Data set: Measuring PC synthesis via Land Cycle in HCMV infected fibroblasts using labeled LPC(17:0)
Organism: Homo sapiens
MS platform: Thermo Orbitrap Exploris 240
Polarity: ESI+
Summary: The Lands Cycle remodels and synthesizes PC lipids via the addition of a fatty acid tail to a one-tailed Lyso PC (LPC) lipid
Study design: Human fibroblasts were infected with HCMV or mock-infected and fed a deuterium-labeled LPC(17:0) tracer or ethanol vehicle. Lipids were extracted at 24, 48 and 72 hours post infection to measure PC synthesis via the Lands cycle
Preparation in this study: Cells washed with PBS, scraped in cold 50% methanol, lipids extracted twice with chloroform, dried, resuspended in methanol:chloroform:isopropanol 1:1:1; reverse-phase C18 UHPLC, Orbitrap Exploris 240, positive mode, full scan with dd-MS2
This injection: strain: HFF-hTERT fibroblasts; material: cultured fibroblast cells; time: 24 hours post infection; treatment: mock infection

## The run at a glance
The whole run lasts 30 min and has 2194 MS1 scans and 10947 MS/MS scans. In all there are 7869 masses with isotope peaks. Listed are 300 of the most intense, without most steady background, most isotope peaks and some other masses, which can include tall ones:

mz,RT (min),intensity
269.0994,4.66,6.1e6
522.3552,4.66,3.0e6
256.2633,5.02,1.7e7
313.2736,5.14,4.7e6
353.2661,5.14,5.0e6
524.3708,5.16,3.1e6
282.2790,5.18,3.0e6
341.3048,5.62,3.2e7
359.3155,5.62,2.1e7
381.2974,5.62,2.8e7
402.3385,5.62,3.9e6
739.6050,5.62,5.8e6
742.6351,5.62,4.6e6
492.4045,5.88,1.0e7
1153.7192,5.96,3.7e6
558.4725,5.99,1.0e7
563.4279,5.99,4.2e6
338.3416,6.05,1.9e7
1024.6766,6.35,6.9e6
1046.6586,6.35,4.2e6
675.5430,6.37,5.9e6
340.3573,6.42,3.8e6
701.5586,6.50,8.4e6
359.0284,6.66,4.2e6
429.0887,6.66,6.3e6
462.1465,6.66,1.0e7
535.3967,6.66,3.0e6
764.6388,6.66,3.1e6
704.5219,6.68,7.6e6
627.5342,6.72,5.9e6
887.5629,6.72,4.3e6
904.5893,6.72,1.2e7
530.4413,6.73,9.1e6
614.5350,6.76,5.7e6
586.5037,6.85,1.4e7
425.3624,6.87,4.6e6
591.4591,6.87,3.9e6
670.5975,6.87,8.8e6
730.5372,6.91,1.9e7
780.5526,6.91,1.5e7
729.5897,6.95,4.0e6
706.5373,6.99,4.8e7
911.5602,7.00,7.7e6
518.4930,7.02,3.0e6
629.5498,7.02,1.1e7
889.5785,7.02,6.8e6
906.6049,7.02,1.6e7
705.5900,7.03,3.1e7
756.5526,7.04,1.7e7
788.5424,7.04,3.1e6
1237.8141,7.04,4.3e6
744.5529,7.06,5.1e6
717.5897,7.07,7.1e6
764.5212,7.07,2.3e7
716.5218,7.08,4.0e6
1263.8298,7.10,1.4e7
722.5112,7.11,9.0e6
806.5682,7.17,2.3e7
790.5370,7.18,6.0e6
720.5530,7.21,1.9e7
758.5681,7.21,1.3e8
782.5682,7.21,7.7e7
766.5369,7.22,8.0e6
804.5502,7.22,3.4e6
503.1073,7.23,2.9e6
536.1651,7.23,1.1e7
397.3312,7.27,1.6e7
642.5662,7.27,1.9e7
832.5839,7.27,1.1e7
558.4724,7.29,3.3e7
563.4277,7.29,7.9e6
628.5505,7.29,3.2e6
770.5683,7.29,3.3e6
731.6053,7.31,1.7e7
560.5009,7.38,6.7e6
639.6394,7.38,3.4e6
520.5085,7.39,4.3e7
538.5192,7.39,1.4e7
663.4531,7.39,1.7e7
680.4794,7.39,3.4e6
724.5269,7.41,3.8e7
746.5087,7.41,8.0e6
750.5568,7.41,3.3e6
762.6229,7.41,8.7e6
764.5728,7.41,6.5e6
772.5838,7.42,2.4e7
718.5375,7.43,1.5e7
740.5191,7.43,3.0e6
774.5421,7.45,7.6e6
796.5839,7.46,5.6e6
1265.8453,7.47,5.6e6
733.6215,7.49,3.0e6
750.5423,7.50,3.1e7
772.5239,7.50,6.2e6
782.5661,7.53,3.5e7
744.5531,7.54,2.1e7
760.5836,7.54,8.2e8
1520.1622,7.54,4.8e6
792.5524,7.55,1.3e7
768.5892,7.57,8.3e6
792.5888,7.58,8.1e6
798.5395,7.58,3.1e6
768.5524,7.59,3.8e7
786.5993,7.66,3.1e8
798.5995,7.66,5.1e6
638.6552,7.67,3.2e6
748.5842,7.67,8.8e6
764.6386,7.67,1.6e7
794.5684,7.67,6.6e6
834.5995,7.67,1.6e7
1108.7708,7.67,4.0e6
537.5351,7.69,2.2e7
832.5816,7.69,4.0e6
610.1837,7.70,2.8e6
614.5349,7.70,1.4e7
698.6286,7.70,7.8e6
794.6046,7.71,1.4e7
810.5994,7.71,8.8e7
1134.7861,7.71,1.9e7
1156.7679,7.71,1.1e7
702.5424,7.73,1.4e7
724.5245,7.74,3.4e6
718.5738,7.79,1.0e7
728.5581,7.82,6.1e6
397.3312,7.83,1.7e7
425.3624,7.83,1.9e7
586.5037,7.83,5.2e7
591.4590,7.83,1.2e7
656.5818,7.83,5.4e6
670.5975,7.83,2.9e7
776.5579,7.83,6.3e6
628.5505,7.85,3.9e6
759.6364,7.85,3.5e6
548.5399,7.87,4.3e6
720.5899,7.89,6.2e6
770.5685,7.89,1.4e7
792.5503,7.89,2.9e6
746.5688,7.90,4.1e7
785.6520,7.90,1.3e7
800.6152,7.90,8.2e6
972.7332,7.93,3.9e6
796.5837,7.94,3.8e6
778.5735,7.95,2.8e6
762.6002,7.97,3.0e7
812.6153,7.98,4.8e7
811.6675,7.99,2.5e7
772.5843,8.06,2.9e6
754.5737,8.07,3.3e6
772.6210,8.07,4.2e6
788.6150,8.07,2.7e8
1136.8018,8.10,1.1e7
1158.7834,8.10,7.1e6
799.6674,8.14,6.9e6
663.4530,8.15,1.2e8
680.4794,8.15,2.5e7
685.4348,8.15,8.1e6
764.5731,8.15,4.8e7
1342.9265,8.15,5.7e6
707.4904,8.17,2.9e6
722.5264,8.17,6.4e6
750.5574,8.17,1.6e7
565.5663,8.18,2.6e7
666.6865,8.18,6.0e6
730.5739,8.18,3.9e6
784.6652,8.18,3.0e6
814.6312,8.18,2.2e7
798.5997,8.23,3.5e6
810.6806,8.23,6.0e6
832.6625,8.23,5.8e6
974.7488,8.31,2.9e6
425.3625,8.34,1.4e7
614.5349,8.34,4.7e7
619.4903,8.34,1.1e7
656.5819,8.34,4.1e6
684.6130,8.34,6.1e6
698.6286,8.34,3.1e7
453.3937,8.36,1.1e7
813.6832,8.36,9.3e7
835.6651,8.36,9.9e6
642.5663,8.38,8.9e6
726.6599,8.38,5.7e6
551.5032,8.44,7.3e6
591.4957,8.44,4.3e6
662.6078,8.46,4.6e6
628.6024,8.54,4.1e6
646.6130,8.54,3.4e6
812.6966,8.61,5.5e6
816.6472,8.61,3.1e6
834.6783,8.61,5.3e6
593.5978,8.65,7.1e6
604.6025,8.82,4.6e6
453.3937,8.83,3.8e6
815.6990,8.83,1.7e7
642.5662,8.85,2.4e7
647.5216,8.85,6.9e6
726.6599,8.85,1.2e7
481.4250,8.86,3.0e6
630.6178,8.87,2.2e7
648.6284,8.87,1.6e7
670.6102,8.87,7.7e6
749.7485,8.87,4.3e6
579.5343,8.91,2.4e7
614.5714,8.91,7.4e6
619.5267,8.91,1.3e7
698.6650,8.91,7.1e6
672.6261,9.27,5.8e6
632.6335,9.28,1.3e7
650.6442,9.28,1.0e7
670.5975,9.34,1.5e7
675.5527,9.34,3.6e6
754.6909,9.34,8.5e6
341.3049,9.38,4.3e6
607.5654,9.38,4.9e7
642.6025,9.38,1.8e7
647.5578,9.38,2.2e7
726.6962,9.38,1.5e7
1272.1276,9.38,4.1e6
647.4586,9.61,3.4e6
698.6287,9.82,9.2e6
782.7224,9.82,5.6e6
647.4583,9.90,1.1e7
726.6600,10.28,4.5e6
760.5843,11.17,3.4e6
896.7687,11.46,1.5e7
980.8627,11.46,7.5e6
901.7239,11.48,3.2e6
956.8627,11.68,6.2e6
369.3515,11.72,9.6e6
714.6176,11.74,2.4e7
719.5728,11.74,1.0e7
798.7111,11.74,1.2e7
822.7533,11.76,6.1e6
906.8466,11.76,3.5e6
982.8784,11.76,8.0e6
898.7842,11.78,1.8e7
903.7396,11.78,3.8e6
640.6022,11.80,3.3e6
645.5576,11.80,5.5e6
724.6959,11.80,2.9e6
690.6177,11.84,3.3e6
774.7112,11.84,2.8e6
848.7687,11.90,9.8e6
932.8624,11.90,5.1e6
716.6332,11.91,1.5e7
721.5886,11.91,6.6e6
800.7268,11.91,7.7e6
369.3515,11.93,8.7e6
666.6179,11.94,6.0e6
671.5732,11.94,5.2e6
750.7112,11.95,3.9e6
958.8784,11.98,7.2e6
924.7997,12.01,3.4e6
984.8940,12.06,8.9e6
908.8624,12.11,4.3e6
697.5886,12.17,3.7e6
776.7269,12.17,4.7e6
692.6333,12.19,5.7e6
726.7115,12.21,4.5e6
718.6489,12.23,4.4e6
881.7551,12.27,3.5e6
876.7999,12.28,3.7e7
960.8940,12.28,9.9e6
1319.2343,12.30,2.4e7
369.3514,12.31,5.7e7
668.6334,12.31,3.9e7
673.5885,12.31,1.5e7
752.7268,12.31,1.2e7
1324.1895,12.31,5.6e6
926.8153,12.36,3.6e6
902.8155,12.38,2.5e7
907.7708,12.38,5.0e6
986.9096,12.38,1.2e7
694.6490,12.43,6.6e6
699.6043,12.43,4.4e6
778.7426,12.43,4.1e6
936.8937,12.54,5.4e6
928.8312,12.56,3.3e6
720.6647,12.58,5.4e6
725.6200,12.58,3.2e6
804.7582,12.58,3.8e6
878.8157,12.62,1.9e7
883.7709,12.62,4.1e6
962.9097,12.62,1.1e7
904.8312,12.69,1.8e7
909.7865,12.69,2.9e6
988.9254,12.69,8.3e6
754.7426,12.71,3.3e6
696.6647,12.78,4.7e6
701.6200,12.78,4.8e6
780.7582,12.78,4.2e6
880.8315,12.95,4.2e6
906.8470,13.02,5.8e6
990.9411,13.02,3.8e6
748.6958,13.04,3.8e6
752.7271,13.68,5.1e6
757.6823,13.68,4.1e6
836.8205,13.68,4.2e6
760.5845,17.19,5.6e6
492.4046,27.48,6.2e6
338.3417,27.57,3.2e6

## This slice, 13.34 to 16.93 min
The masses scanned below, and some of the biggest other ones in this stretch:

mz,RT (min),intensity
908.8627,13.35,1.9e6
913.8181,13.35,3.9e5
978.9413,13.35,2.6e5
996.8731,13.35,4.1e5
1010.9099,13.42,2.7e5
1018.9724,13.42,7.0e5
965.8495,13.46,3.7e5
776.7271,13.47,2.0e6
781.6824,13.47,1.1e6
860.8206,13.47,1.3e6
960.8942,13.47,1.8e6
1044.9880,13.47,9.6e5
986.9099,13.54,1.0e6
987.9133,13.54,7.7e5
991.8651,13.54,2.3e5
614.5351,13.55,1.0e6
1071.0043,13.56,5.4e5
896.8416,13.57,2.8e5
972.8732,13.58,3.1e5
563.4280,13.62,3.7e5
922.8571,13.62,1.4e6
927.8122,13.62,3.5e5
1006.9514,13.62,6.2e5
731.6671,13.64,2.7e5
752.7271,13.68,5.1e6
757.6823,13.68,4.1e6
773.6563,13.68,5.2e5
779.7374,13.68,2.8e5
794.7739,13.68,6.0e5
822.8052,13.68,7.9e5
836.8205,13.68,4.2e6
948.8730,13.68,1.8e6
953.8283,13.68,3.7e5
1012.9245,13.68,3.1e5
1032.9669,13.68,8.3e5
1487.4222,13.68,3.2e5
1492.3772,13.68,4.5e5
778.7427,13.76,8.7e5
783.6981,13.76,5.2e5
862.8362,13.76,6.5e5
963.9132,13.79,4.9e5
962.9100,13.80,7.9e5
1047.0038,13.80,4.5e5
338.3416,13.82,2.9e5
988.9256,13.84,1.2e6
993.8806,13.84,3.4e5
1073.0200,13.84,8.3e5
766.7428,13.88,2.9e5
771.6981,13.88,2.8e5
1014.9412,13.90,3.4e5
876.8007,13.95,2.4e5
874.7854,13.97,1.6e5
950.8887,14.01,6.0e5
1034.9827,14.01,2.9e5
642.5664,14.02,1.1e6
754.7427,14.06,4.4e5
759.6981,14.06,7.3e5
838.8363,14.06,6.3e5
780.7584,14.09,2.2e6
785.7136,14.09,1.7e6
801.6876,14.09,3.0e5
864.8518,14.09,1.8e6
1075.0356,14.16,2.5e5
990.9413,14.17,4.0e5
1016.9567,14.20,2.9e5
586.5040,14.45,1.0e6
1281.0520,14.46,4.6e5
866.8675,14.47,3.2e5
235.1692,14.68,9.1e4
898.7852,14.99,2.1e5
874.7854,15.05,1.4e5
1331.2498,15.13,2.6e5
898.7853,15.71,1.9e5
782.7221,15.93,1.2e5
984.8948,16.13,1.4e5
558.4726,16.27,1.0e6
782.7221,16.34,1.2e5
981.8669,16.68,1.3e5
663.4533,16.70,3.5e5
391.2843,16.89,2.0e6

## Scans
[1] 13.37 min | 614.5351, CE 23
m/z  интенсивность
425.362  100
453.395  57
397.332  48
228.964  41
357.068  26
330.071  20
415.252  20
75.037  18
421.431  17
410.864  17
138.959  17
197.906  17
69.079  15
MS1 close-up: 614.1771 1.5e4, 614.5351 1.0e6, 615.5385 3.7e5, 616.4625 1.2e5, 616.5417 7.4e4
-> Composition C36H72NO6+; not identified further. A better scan would help confirm this.

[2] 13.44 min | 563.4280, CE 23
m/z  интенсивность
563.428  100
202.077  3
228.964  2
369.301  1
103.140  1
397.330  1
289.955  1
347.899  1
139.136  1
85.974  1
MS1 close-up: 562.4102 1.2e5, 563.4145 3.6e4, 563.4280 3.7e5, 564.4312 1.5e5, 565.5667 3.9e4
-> Best ion formula, uncertain: C32H60NaO6+. A better scan would help confirm this.

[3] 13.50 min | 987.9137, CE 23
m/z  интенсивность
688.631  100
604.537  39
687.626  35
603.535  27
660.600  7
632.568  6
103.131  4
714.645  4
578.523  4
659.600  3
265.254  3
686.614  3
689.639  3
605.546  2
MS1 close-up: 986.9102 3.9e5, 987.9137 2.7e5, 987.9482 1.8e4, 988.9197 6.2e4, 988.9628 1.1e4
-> Composition C63H120NO6+; not identified further. What was isolated is the M+1 isotope of that ion.

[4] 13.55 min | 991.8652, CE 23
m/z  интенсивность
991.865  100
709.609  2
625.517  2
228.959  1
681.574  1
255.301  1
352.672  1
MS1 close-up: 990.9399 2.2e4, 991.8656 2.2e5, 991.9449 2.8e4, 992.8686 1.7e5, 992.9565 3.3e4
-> Best ion formula, uncertain: C63H116NaO6+.
Peaks: 709.609 = C45H82NaO4+; 991.865 = C63H116NaO6+ (precursor)

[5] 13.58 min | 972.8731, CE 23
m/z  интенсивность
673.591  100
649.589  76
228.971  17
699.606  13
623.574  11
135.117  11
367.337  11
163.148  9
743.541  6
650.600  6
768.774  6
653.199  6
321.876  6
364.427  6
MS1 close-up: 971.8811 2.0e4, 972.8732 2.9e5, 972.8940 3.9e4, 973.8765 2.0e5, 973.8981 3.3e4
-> Unknown.

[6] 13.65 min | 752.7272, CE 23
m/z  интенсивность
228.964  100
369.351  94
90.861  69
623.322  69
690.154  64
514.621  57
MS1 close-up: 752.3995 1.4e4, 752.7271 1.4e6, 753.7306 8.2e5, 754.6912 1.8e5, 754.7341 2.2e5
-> Fragments are those of a cholesteryl ester. Mass fits CE 24:1, C51H90O2, as [M+NH4]+.
Peaks: 369.351 = C27H45+

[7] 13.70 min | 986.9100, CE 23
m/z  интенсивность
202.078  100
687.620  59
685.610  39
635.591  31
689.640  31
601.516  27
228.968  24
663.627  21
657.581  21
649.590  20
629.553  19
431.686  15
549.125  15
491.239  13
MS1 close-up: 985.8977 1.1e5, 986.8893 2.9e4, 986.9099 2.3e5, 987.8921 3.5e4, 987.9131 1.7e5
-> triacylglycerol; TG 60:3; C63H116O6; [M+NH4]+.
Peaks: 202.078 = C16H10+•; 657.581 = C43H77O4+; 663.627 = C43H83O4+

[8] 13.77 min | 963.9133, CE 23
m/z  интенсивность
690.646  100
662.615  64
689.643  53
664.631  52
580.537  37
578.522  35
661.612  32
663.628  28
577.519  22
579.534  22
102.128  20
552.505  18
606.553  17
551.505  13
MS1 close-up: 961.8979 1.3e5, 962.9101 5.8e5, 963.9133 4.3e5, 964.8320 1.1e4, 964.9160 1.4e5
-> Composition C61H120NO6+; not identified further. What was isolated is the M+1 isotope of that ion.

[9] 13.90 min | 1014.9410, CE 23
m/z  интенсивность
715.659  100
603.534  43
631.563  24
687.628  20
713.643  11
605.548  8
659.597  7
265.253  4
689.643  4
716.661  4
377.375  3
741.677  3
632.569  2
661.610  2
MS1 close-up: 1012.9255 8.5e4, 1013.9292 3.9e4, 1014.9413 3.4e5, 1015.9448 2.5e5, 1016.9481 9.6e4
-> Level 3: TG 62:3 | C65H120O6 | [M+NH4]+.
Peaks: 265.253 = C18H33O+; 603.534 = C39H71O4+; 659.597 = C43H79O4+; 687.628 = C45H83O4+; 689.643 = C45H85O4+; 713.643 = C47H85O4+; 715.659 = C47H87O4+

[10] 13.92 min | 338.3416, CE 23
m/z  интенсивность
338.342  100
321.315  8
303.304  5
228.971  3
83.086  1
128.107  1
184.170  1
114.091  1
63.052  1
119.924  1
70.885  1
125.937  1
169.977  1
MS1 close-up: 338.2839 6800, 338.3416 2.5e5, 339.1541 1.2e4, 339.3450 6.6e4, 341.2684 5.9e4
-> Composition C22H44NO+; not identified further. (p = 0.96).
Peaks: 83.086 = C6H11+; 114.091 = C6H12NO+; 128.107 = C7H14NO+; 184.170 = C11H22NO+ (loss of C11H22); 303.304 = C22H39+ (loss of H2O + NH3); 321.315 = C22H41O+ (loss of NH3); 338.342 = C22H44NO+ (precursor)

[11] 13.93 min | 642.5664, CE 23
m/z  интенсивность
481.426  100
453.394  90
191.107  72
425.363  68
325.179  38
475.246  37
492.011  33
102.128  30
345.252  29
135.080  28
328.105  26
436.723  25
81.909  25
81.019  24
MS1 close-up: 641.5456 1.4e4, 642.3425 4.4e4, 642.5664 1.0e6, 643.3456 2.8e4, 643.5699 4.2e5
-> Composition C38H76NO6+; not identified further. (p = 1.00). Likely class: Glycerolipids.
Peaks: 135.080 = C9H11O+; 191.107 = C12H15O2+; 425.363 = C26H49O4+; 453.394 = C28H53O4+ (loss of C10H23NO2); 481.426 = C30H57O4+ (loss of C8H19NO2)

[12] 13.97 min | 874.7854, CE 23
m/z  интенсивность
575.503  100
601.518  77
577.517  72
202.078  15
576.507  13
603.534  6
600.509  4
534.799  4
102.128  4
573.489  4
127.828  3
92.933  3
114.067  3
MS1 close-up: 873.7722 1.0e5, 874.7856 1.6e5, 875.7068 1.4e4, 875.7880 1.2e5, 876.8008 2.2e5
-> [M+NH4]+ of TG 52:3, C55H100O6 (rule-based lipid annotation).
Peaks: 102.128 = C6H16N+; 202.078 = C16H10+•; 575.503 = C37H67O4+; 577.517 = C37H69O4+; 601.518 = C39H69O4+; 603.534 = C39H71O4+

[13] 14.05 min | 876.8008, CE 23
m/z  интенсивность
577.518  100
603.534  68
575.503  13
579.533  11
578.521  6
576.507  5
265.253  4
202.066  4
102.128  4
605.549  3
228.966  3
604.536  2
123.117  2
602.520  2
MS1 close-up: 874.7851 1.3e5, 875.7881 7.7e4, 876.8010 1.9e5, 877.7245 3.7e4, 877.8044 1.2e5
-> triacylglycerol; TG 52:2; C55H102O6; [M+NH4]+.
Peaks: 575.503 = C37H67O4+; 577.518 = C37H69O4+; 579.533 = C37H71O4+; 603.534 = C39H71O4+

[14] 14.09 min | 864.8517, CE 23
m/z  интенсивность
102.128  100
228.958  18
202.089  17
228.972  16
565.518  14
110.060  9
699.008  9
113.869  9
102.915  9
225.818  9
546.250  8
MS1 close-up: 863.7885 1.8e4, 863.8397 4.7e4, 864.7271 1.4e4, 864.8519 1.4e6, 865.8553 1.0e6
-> No confident match or formula.

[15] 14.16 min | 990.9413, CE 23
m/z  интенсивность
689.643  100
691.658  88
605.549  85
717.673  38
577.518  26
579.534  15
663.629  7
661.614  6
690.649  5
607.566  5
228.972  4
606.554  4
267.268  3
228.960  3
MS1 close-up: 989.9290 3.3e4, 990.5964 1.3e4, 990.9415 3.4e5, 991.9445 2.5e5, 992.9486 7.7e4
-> Lipid: TG 60:1 (C63H120O6, [M+NH4]+). Sum composition; the individual chains are not resolved.
Peaks: 577.518 = C37H69O4+; 579.534 = C37H71O4+; 605.549 = C39H73O4+; 607.566 = C39H75O4+; 661.614 = C43H81O4+; 663.629 = C43H83O4+; 689.643 = C45H85O4+; 691.658 = C45H87O4+; 717.673 = C47H89O4+

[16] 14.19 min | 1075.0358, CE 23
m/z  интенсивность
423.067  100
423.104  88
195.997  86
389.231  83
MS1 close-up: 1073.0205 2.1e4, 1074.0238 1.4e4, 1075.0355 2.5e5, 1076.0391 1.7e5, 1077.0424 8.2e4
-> Best ion formula, uncertain: C69H136NO6+.

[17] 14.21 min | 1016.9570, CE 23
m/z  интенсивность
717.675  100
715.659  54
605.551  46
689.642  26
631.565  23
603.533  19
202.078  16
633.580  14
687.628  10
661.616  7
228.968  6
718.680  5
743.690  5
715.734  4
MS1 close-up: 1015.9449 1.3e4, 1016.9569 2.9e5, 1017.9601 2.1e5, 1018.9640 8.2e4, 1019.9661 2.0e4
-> Lipid: TG 62:2 (C65H122O6, [M+NH4]+).
Peaks: 603.533 = C39H71O4+; 605.551 = C39H73O4+; 631.565 = C41H75O4+; 633.580 = C41H77O4+; 687.628 = C45H83O4+; 689.642 = C45H85O4+; 715.659 = C47H87O4+; 715.734 = C49H95O2+; 717.675 = C47H89O4+; 743.690 = C49H91O4+

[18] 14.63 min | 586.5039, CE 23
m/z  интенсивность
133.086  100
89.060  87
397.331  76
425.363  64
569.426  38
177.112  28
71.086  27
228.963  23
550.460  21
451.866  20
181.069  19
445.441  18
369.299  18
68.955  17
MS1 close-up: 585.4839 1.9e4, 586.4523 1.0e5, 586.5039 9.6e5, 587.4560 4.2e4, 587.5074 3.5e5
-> Best ion formula, uncertain: C34H68NO6+.
Peaks: 71.086 = C5H11+; 369.299 = C22H41O4+; 397.331 = C24H45O4+ (loss of C10H23NO2); 425.363 = C26H49O4+ (loss of C8H19NO2); 445.441 = C31H57O+; 550.460 = C34H62O5+•

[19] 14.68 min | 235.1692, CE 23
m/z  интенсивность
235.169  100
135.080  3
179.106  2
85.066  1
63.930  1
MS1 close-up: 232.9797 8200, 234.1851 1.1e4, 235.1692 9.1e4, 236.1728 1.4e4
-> Composition C15H23O2+; not identified further. (p = 0.99).
Chance of each structure for C15H22O2 [M+H]+: Cheimonophyllon B, C=C(CC(=O)CC(C)C)C1CCC(C)=CC1=O, p=0.28; Dihydrocrassifolone, CC(C)CC(=O)CC1(C)CCCc2ccoc21, p=0.06; 2-ethyl-4,5,5-trimethyl-2-phenyl-1,3-dioxane, CCC1(c2ccccc2)OCC(C)(C)C(C)O1, p=0.05; other, p=0.61
Peaks: 135.080 = C9H11O+ (loss of C6H12O); 179.106 = C11H15O2+ (loss of C4H8); 235.169 = C15H23O2+ (precursor)

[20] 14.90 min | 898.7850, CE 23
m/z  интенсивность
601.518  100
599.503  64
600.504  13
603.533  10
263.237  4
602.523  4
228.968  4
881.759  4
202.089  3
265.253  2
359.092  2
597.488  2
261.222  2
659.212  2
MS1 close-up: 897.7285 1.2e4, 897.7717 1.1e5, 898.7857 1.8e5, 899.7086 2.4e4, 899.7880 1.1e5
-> triacylglycerol; TG 54:5; C57H100O6; [M+NH4]+. Only the total of carbons and double bonds is known.
Peaks: 263.237 = C18H31O+; 599.503 = C39H67O4+; 601.518 = C39H69O4+; 603.533 = C39H71O4+

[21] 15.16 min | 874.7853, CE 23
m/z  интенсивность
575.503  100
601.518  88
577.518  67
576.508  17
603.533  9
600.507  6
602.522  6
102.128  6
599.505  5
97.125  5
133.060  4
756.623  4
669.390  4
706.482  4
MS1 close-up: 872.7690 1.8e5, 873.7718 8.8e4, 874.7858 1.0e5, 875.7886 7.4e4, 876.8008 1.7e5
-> Level 3: TG 52:3 | C55H100O6 | [M+NH4]+.
Peaks: 102.128 = C6H16N+; 575.503 = C37H67O4+; 577.518 = C37H69O4+; 601.518 = C39H69O4+; 603.533 = C39H71O4+

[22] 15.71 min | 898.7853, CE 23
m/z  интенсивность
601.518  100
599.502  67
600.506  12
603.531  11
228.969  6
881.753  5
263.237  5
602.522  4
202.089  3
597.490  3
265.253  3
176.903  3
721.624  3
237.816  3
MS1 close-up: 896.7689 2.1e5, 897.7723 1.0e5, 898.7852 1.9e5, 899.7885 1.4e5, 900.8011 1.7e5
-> Likely formula C57H100O6 ([M+NH4]+, ion C57H104NO6+). (p = 0.91). Likely class: Glycerolipids. A better scan would help confirm this.
Peaks: 263.237 = C18H31O+; 599.502 = C39H67O4+; 601.518 = C39H69O4+

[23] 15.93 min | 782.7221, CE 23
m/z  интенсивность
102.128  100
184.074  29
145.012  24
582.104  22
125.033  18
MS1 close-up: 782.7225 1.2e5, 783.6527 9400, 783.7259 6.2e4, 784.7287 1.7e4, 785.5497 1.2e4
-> Composition C48H96NO6+; not identified further. (p = 0.94)

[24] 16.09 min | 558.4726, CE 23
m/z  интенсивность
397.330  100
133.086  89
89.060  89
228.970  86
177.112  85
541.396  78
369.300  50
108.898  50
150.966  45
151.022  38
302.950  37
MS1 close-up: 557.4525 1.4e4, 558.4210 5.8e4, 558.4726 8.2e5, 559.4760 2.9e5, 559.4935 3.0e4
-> Likely formula C32H60O6 ([M+NH4]+, ion C32H64NO6+). (p = 0.95).
Chance of each structure for C32H60O6 [M+NH4]+: 2,2-bis(octanoyloxymethyl)butyl decanoate, CCCCCCCCCC(=O)OCC(CC)(COC(=O)CCCCCCC)COC(=O)CCCCCCC, p=0.09; other, p=0.91
Peaks: 369.300 = C22H41O4+ (loss of C10H23NO2); 397.330 = C24H45O4+ (loss of C8H19NO2)

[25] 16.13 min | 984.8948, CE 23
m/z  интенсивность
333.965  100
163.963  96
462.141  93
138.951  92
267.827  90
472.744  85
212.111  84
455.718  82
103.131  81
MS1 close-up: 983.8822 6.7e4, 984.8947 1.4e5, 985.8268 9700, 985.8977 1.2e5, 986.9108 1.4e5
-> Best ion formula, uncertain: C63H118NO6+. Some main peaks are unassigned, so the spectrum may be mixed.

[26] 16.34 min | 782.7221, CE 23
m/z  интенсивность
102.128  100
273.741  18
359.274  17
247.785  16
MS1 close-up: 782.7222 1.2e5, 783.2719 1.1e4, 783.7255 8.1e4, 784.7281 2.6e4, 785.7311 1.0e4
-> Composition C48H96NO6+; not identified further. (p = 0.94)

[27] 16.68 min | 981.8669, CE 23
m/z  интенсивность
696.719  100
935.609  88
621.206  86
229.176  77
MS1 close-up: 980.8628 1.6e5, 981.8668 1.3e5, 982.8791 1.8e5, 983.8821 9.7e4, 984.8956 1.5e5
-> Best ion formula, uncertain: C63H114NO6+. What was isolated is the M+1 isotope of that ion.

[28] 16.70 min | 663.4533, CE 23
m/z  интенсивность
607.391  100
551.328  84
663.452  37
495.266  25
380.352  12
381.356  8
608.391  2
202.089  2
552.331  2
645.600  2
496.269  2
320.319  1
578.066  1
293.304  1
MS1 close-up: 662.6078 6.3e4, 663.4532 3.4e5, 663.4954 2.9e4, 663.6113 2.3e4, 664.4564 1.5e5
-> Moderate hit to Tris(2,4-di-tert-butylphenyl)phosphate, CC(C)(C)c1ccc(OP(=O)(Oc2ccc(C(C)(C)C)cc2C(C)(C)C)Oc2ccc(C(C)(C)C)cc2C(C)(C)C)c(C(C)(C)C)c1; C42H63O4P as [M+H]+. The formula is firmer than the structure.
Peaks: 495.266 = C30H40O4P+ (loss of C12H24); 551.328 = C34H48O4P+ (loss of C8H16); 607.391 = C38H56O4P+ (loss of C4H8); 663.452 = C42H64O4P+ (precursor)

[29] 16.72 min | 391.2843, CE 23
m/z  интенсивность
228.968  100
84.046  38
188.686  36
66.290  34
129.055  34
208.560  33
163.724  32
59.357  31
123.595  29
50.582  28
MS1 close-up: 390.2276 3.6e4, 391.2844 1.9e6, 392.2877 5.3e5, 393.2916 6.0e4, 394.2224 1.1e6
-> Best ion formula, uncertain: C24H39O4+. Some main peaks are unassigned, so the spectrum may be mixed.

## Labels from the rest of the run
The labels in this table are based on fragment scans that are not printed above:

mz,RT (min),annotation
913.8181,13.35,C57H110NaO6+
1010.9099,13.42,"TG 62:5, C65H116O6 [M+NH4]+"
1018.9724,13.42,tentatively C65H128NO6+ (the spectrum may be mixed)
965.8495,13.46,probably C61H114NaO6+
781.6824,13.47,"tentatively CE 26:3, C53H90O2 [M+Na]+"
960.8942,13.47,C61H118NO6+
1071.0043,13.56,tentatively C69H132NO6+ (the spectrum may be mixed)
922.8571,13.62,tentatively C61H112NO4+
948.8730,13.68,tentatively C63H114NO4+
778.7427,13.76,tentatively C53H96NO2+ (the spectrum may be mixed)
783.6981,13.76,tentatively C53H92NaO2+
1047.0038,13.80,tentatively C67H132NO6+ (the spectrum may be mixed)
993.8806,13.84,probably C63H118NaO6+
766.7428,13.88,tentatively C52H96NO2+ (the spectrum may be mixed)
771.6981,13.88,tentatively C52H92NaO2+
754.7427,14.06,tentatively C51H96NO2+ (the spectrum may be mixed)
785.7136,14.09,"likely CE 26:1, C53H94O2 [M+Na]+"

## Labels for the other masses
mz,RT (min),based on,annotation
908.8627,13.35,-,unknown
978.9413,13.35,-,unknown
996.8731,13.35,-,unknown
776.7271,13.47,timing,probably [M+NH4]+ of the molecule that gives 781.6824 (tentatively CE 26:3)
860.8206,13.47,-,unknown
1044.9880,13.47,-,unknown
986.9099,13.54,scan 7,"TG 60:3, C63H116O6 [M+NH4]+"
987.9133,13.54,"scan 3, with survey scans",probably an isotope peak of 986.9099
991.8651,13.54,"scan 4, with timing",probably [M+Na]+ of the molecule that gives 986.9099 (TG 60:3)
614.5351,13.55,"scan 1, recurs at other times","probably C36H72NO6+ (perhaps background, or a peak's tail)"
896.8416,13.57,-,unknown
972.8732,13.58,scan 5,unknown
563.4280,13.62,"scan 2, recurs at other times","tentatively C32H60NaO6+ (perhaps background, or a peak's tail)"
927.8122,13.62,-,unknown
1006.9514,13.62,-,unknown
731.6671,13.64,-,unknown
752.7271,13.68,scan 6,"CE 24:1, C51H90O2 [M+NH4]+"
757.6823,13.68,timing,probably [M+Na]+ of the molecule that gives 752.7271 (CE 24:1)
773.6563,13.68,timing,probably [M+K]+ of the molecule that gives 752.7271 (CE 24:1)
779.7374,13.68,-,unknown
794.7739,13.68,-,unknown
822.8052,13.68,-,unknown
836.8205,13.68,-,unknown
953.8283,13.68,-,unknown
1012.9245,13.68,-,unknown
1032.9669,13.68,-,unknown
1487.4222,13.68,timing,probably [2M+NH4]+ of the molecule that gives 752.7271 (CE 24:1)
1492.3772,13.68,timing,probably [2M+Na]+ of the molecule that gives 752.7271 (CE 24:1)
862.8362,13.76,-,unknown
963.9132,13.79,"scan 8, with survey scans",probably an isotope peak of 962.9100
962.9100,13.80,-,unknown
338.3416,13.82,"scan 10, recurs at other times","C22H44NO+ (perhaps background, or a peak's tail)"
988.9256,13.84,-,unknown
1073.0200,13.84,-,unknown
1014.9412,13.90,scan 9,"TG 62:3, C65H120O6 [M+NH4]+"
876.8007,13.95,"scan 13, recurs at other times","TG 52:2, C55H102O6 [M+NH4]+ (perhaps background, or a peak's tail)"
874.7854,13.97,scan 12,"TG 52:3, C55H100O6 [M+NH4]+"
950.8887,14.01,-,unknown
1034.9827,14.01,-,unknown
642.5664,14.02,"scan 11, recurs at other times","C38H76NO6+ (perhaps background, or a peak's tail)"
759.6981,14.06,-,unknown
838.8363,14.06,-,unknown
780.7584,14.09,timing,probably [M+NH4]+ of the molecule that gives 785.7136 (likely CE 26:1)
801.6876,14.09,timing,probably [M+K]+ of the molecule that gives 785.7136 (likely CE 26:1)
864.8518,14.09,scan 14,unknown
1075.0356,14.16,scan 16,tentatively C69H136NO6+
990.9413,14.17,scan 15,"TG 60:1, C63H120O6 [M+NH4]+"
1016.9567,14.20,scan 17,"TG 62:2, C65H122O6 [M+NH4]+"
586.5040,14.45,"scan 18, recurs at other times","tentatively C34H68NO6+ (perhaps background, or a peak's tail)"
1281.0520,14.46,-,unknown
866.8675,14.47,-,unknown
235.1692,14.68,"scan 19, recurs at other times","C15H23O2+ (perhaps background, or a peak's tail)"
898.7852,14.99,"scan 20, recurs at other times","TG 54:5, C57H100O6 [M+NH4]+ (perhaps background, or a peak's tail)"
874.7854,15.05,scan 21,"TG 52:3, C55H100O6 [M+NH4]+"
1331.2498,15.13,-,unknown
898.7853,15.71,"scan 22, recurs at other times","probably C57H100O6 [M+NH4]+ (perhaps background, or a peak's tail)"
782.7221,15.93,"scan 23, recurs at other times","C48H96NO6+ (perhaps background, or a peak's tail)"
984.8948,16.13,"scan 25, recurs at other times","tentatively C63H118NO6+ (the spectrum may be mixed) (perhaps background, or a peak's tail)"
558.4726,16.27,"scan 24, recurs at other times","probably C32H60O6 [M+NH4]+ (perhaps background, or a peak's tail)"
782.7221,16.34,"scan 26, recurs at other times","C48H96NO6+ (perhaps background, or a peak's tail)"
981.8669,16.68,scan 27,perhaps an isotope peak of C63H114NO6+
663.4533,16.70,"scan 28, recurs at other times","tentatively Tris(2,4-di-tert-butylphenyl)phosphate or an isomer, C42H63O4P [M+H]+, usually a lab contaminant (perhaps background, or a peak's tail)"
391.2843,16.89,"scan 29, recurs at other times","tentatively C24H39O4+ (the spectrum may be mixed) (perhaps background, or a peak's tail)"

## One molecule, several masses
- At 13.47 min, 2 masses probably come from one molecule, tentatively CE 26:3 (C53H90O2): 781.6824 [M+Na]+ and 776.7271 [M+NH4]+.
- At 13.54 min, 2 masses probably come from one molecule, TG 60:3 (C63H116O6): 986.9099 [M+NH4]+ and 991.8651 [M+Na]+.
- At 13.68 min, 5 masses probably come from one molecule, CE 24:1 (C51H90O2): 752.7271 [M+NH4]+, 757.6823 [M+Na]+, 773.6563 [M+K]+, 1492.3772 [2M+Na]+ and 1487.4222 [2M+NH4]+.
- At 14.09 min, 3 masses probably come from one molecule, likely CE 26:1 (C53H94O2): 785.7136 [M+Na]+, 780.7584 [M+NH4]+ and 801.6876 [M+K]+.